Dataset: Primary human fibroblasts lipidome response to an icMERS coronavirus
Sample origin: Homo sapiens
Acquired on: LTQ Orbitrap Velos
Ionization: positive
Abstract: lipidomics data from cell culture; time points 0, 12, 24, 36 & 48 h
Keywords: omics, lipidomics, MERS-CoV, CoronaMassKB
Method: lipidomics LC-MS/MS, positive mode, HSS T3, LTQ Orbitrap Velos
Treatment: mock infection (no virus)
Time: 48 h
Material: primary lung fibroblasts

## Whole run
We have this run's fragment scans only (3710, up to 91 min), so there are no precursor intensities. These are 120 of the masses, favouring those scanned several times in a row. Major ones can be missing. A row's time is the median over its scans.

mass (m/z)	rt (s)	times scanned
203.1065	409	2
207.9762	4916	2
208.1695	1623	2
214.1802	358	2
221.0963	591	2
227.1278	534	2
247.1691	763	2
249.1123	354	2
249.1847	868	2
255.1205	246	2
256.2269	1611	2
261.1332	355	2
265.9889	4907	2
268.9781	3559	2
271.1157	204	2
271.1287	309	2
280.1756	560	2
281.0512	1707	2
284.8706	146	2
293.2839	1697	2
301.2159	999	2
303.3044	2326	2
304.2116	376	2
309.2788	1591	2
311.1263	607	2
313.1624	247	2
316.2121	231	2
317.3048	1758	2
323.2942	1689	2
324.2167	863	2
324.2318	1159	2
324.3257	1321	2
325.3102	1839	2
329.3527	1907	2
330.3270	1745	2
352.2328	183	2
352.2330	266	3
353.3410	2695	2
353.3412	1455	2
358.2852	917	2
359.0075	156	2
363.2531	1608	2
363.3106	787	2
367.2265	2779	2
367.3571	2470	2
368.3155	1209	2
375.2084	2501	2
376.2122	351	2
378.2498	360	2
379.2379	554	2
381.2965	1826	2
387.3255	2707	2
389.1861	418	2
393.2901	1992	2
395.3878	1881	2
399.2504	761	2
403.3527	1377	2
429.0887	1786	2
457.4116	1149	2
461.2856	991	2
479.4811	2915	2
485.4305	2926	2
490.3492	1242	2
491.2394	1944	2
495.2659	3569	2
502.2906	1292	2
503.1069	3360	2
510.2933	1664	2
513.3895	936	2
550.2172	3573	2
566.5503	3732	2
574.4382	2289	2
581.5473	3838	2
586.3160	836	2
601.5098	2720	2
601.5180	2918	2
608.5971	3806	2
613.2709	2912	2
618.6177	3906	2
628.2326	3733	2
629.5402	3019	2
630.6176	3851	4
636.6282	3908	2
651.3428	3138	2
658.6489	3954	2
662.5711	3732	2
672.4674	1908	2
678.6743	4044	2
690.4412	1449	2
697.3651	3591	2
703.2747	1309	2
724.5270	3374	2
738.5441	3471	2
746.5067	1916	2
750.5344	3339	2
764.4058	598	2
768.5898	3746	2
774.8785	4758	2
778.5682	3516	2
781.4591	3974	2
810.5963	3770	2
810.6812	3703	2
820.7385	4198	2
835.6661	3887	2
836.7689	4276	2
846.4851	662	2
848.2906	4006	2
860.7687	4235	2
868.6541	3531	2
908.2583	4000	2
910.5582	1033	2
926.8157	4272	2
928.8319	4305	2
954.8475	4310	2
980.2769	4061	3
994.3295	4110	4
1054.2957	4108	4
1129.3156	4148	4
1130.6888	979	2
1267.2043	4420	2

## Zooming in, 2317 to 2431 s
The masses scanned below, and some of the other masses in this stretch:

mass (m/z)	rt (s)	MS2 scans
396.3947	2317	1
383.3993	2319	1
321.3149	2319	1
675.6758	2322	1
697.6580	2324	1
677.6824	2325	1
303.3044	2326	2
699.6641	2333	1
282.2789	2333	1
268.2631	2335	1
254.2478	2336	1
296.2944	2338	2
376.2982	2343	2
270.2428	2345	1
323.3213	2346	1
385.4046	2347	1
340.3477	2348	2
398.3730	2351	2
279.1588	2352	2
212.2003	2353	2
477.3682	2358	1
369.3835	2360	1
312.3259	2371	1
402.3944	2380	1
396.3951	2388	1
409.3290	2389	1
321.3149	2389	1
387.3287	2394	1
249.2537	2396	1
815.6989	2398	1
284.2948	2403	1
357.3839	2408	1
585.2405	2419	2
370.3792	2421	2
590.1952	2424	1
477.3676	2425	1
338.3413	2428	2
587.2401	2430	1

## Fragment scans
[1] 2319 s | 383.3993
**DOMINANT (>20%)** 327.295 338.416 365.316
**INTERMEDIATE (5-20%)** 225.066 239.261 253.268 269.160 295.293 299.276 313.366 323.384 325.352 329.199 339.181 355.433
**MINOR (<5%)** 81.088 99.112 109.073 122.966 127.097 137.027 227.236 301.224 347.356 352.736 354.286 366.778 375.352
Ion formula C24H51N2O+; adduct and structure open. This scan alone may not settle the call.

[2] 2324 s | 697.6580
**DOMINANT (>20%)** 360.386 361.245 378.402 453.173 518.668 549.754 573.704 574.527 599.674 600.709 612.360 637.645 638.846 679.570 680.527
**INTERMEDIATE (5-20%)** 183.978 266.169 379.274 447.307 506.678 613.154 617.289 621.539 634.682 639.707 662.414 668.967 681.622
Ion formula C44H86N2NaO2+; adduct and structure open. Another ion of the same compound would help confirm this. Some main peaks are unassigned, so the spectrum may be mixed.

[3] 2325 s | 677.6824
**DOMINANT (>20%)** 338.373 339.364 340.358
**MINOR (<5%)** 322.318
Best ion formula, uncertain: C44H87N2O2+. What was isolated is the M+2 isotope of that ion.

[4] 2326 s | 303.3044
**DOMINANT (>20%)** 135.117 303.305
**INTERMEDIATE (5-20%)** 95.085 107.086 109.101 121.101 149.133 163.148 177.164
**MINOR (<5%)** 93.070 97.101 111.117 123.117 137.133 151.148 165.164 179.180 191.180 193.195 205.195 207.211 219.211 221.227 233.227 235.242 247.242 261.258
Ion formula C22H39+; adduct and structure open. (p = 1.00).
Assigned peaks:
- 93.070 C7H9+
- 95.085 C7H11+
- 97.101 C7H13+
- 107.086 C8H11+ (loss of C14H28)
- 109.101 C8H13+ (loss of C14H26)
- 111.117 C8H15+ (loss of C14H24)
- 121.101 C9H13+ (loss of C13H26)
- 123.117 C9H15+ (loss of C13H24)
- 135.117 C10H15+ (loss of C12H24)
- 137.133 C10H17+ (loss of C12H22)
- 149.133 C11H17+ (loss of C11H22)
- 151.148 C11H19+ (loss of C11H20)
- 163.148 C12H19+ (loss of C10H20)
- 165.164 C12H21+ (loss of C10H18)
- 177.164 C13H21+ (loss of C9H18)
- 191.180 C14H23+ (loss of C8H16)
- 193.195 C14H25+ (loss of C8H14)
- 205.195 C15H25+ (loss of C7H14)
- 207.211 C15H27+ (loss of C7H12)
- 219.211 C16H27+ (loss of C6H12)
- 221.227 C16H29+ (loss of C6H10)
- 233.227 C17H29+ (loss of C5H10)
- 247.242 C18H31+ (loss of C4H8)
- 261.258 C19H33+ (loss of C3H6)
- 303.305 precursor

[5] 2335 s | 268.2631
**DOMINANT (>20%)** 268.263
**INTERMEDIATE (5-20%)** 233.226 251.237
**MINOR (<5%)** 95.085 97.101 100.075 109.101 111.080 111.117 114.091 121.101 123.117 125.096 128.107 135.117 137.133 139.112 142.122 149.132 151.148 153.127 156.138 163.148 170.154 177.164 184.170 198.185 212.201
Ion formula C17H34NO+; adduct and structure open. (p = 0.97).
Assigned peaks:
- 95.085 C7H11+ (loss of C10H23NO)
- 97.101 C7H13+ (loss of C10H21NO)
- 100.075 C5H10NO+ (loss of C12H24)
- 109.101 C8H13+ (loss of C9H21NO)
- 111.080 C7H11O+ (loss of C10H23N)
- 111.117 C8H15+ (loss of C9H19NO)
- 114.091 C6H12NO+ (loss of C11H22)
- 121.101 C9H13+
- 123.117 C9H15+ (loss of C8H19NO)
- 125.096 C8H13O+ (loss of C9H21N)
- 128.107 C7H14NO+ (loss of C10H20)
- 135.117 C10H15+
- 137.133 C10H17+ (loss of C7H17NO)
- 139.112 C9H15O+ (loss of C8H19N)
- 142.122 C8H16NO+ (loss of C9H18)
- 151.148 C11H19+ (loss of C6H15NO)
- 153.127 C10H17O+ (loss of C7H17N)
- 156.138 C9H18NO+ (loss of C8H16)
- 170.154 C10H20NO+ (loss of C7H14)
- 184.170 C11H22NO+ (loss of C6H12)
- 198.185 C12H24NO+ (loss of C5H10)
- 212.201 C13H26NO+ (loss of C4H8)
- 233.226 C17H29+ (loss of H2O + NH3)
- 251.237 C17H31O+ (loss of NH3)
- 268.263 precursor

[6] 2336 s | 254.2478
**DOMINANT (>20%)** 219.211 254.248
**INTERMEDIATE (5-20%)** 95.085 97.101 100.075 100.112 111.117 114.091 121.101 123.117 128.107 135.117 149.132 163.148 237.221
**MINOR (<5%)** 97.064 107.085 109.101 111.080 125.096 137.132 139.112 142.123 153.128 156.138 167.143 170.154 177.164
Likely formula C16H31NO ([M+H]+, ion C16H32NO+). (p = 0.90).
Assigned peaks:
- 95.085 C7H11+ (loss of C9H21NO)
- 97.064 C6H9O+ (loss of C10H23N)
- 97.101 C7H13+ (loss of C9H19NO)
- 100.075 C5H10NO+ (loss of C11H22)
- 100.112 C6H14N+ (loss of C10H18O)
- 107.085 C8H11+
- 109.101 C8H13+ (loss of C8H19NO)
- 111.080 C7H11O+ (loss of C9H21N)
- 111.117 C8H15+ (loss of C8H17NO)
- 114.091 C6H12NO+ (loss of C10H20)
- 121.101 C9H13+
- 123.117 C9H15+ (loss of C7H17NO)
- 125.096 C8H13O+ (loss of C8H19N)
- 128.107 C7H14NO+ (loss of C9H18)
- 135.117 C10H15+
- 137.132 C10H17+ (loss of C6H15NO)
- 139.112 C9H15O+ (loss of C7H17N)
- 142.123 C8H16NO+ (loss of C8H16)
- 153.128 C10H17O+ (loss of C6H15N)
- 156.138 C9H18NO+ (loss of C7H14)
- 167.143 C11H19O+ (loss of C5H13N)
- 170.154 C10H20NO+ (loss of C6H12)
- 177.164 C13H21+
- 219.211 C16H27+ (loss of H2O + NH3)
- 237.221 C16H29O+ (loss of NH3)
- 254.248 precursor

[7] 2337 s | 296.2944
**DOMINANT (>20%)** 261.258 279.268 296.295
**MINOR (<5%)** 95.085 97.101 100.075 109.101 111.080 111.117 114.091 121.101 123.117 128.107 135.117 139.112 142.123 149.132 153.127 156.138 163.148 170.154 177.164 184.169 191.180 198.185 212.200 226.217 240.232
Ion formula C19H38NO+; adduct and structure open. (p = 1.00).
Assigned peaks:
- 95.085 C7H11+
- 97.101 C7H13+ (loss of C12H25NO)
- 100.075 C5H10NO+ (loss of C14H28)
- 109.101 C8H13+ (loss of C11H25NO)
- 111.080 C7H11O+ (loss of C12H27N)
- 111.117 C8H15+ (loss of C11H23NO)
- 114.091 C6H12NO+ (loss of C13H26)
- 121.101 C9H13+
- 123.117 C9H15+ (loss of C10H23NO)
- 128.107 C7H14NO+ (loss of C12H24)
- 135.117 C10H15+
- 139.112 C9H15O+ (loss of C10H23N)
- 142.123 C8H16NO+ (loss of C11H22)
- 149.132 C11H17+
- 153.127 C10H17O+ (loss of C9H21N)
- 156.138 C9H18NO+ (loss of C10H20)
- 170.154 C10H20NO+ (loss of C9H18)
- 184.169 C11H22NO+ (loss of C8H16)
- 198.185 C12H24NO+ (loss of C7H14)
- 212.200 C13H26NO+ (loss of C6H12)
- 226.217 C14H28NO+ (loss of C5H10)
- 240.232 C15H30NO+ (loss of C4H8)
- 261.258 C19H33+ (loss of H2O + NH3)
- 279.268 C19H35O+ (loss of NH3)
- 296.295 precursor

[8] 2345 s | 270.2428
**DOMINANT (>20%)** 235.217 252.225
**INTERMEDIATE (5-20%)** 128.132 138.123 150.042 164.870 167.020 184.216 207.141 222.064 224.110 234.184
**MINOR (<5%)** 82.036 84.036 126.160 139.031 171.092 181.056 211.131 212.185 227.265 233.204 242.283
Best ion formula, uncertain: C16H32NO2+. This scan alone may not settle the call.

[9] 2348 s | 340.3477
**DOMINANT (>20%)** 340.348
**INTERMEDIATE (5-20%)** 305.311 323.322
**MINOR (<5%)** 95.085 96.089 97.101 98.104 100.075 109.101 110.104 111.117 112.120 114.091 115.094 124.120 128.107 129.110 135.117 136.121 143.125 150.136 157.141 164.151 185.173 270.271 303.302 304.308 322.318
Mass differences fit NH3 to 323.322, H2O + NH3 to 305.311. Small ions: 135.117 C10H15+, 128.107 C7H14NO+, 114.091 C6H12NO+, 111.117 C8H15+, 109.101 C8H13+, 97.101 C7H13+, 95.085 C7H11+.

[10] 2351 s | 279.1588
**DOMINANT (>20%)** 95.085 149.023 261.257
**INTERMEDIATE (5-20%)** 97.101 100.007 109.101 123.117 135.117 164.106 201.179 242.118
Likely formula C16H22O4 ([M+H]+, ion C16H23O4+). (p = 0.91).
Assigned peaks:
- 95.085 C7H11+ (loss of C9H12O4)
- 97.101 C7H13+ (loss of C9H10O4)
- 109.101 C8H13+ (loss of C8H10O4)
- 123.117 C9H15+ (loss of C7H8O4)
- 135.117 C10H15+ (loss of C6H8O4)
- 149.023 C8H5O3+ (loss of C8H18O)

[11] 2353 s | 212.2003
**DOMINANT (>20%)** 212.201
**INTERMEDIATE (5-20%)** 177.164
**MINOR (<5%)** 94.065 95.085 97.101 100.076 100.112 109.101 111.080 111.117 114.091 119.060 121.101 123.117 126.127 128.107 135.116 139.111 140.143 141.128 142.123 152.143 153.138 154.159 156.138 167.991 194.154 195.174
Ion formula C13H26NO+; adduct and structure open. (p = 0.99).
Assigned peaks:
- 94.065 C6H8N+
- 95.085 C7H11+ (loss of C6H15NO)
- 97.101 C7H13+ (loss of C6H13NO)
- 100.076 C5H10NO+ (loss of C8H16)
- 100.112 C6H14N+ (loss of C7H12O)
- 109.101 C8H13+ (loss of C5H13NO)
- 111.080 C7H11O+ (loss of C6H15N)
- 111.117 C8H15+ (loss of C5H11NO)
- 114.091 C6H12NO+ (loss of C7H14)
- 123.117 C9H15+ (loss of C4H11NO)
- 126.127 C8H16N+ (loss of C5H10O)
- 128.107 C7H14NO+ (loss of C6H12)
- 135.116 C10H15+
- 139.111 C9H15O+ (loss of C4H11N)
- 140.143 C9H18N+ (loss of C4H8O)
- 141.128 C9H17O+ (loss of C4H9N)
- 142.123 C8H16NO+ (loss of C5H10)
- 152.143 C10H18N+ (loss of C3H8O)
- 154.159 C10H20N+ (loss of C3H6O)
- 156.138 C9H18NO+ (loss of C4H8)
- 177.164 C13H21+ (loss of H2O + NH3)
- 195.174 C13H23O+ (loss of NH3)
- 212.201 precursor

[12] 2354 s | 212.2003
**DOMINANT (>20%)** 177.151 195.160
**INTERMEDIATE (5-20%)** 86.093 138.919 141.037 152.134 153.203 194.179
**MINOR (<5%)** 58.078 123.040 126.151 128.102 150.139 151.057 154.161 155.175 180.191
Ion formula C13H26NO+; adduct and structure open. This scan alone may not settle the call.

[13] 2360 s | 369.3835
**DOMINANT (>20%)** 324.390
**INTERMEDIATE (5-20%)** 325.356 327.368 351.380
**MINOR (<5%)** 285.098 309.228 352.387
Best ion formula, uncertain: C23H49N2O+.

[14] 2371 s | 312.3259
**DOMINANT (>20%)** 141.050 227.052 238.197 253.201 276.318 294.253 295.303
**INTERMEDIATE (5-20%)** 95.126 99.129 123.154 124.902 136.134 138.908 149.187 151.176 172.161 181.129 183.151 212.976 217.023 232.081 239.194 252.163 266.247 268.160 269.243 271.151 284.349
Best ion formula, uncertain: C20H42NO+.

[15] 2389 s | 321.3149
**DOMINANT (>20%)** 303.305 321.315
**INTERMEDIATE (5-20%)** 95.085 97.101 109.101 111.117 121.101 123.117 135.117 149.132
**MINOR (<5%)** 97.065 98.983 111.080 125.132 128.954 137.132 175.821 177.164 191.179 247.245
Level 3: related to the [M+H-H2O]+ ion of Lactobacillic acid, CCCCCCC1CC1CCCCCCCCCC(=O)O, with +C3H6 (+42.0470 Da). Ion formula C22H41O+. The link is tentative.
Assigned peaks:
- 95.085 C7H11+
- 97.065 C6H9O+
- 97.101 C7H13+
- 109.101 C8H13+
- 111.080 C7H11O+
- 111.117 C8H15+
- 121.101 C9H13+
- 123.117 C9H15+ (loss of C13H26O)
- 125.132 C9H17+ (loss of C13H24O)
- 135.117 C10H15+ (loss of C12H26O)
- 137.132 C10H17+ (loss of C12H24O)
- 149.132 C11H17+ (loss of C11H24O)
- 177.164 C13H21+ (loss of C9H20O)
- 191.179 C14H23+ (loss of C8H18O)
- 303.305 C22H39+ (loss of H2O)
- 321.315 precursor

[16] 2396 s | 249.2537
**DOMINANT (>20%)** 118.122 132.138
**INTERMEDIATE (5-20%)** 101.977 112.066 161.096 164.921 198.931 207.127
Small ions: 132.138 C7H18NO+, 118.122 C6H16NO+.

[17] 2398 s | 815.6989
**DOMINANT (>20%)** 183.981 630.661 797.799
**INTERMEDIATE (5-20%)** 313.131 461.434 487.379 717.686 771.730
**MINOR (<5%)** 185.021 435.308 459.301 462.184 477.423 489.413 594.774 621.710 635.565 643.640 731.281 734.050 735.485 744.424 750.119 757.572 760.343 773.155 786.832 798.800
Best ion formula, uncertain: C47H96N2O6P+.

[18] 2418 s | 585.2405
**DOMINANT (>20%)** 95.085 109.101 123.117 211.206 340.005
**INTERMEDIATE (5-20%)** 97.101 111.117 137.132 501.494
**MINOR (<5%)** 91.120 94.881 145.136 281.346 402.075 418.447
Small ions: 137.132 C10H17+, 123.117 C9H15+, 111.117 C8H15+, 109.101 C8H13+, 97.101 C7H13+, 95.085 C7H11+.

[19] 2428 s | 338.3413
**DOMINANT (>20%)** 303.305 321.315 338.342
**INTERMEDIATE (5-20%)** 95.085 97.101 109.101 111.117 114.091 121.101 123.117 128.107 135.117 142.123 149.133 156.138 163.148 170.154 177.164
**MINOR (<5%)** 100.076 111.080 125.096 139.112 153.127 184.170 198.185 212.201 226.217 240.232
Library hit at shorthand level: FA 22:1 amide | C22H43NO | [M+H]+.
Assigned peaks:
- 97.101 C7H13+
- 109.101 C8H13+
- 111.117 C8H15+
- 114.091 C6H12NO+
- 121.101 C9H13+
- 123.117 C9H15+
- 128.107 C7H14NO+
- 135.117 C10H15+
- 139.112 C9H15O+ (loss of C13H29N)
- 142.123 C8H16NO+ (loss of C14H28)
- 149.133 C11H17+
- 153.127 C10H17O+ (loss of C12H27N)
- 156.138 C9H18NO+ (loss of C13H26)
- 163.148 C12H19+
- 170.154 C10H20NO+ (loss of C12H24)
- 177.164 C13H21+
- 184.170 C11H22NO+ (loss of C11H22)
- 198.185 C12H24NO+ (loss of C10H20)
- 212.201 C13H26NO+ (loss of C9H18)
- 226.217 C14H28NO+ (loss of C8H16)
- 240.232 C15H30NO+ (loss of C7H14)
- 303.305 C22H39+ (loss of H2O + NH3)
- 321.315 C22H41O+ (loss of NH3)
- 338.342 precursor

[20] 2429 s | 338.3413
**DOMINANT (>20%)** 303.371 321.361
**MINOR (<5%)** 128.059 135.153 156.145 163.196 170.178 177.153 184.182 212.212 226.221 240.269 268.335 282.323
Ion formula C22H44NO+; adduct and structure open. This scan alone may not settle the call. Some main peaks are unassigned, so the spectrum may be mixed.

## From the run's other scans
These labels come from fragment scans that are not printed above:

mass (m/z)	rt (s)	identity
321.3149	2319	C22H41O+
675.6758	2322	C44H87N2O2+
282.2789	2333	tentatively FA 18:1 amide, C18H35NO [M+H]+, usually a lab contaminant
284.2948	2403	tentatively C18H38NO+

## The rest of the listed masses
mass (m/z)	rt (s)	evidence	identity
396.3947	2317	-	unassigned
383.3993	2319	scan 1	probably C24H51N2O+
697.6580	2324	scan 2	probably C44H86N2NaO2+ (the spectrum may be mixed)
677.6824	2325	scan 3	perhaps an isotope peak of C44H87N2O2+
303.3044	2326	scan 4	C22H39+
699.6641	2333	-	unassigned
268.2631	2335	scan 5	C17H34NO+
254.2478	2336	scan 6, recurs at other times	probably C16H31NO [M+H]+ (perhaps background, or a peak's tail)
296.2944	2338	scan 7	C19H38NO+
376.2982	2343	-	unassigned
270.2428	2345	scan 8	tentatively C16H32NO2+
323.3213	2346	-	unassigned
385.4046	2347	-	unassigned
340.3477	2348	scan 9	unassigned
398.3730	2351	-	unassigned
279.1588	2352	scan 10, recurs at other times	probably C16H22O4 [M+H]+ (perhaps background, or a peak's tail)
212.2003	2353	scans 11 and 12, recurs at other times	C13H26NO+ (perhaps background, or a peak's tail)
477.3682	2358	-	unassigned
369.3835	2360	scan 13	tentatively C23H49N2O+
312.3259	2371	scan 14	tentatively C20H42NO+
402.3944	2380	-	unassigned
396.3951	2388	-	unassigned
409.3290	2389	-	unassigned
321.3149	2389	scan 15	C22H41O+
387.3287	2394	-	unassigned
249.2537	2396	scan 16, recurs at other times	unassigned (perhaps background, or a peak's tail)
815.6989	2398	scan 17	tentatively C47H96N2O6P+
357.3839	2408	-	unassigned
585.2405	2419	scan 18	unassigned
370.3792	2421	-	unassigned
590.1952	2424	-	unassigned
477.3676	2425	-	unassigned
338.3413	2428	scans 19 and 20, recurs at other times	putatively FA 22:1 amide, C22H43NO [M+H]+, usually a lab contaminant (perhaps background, or a peak's tail)
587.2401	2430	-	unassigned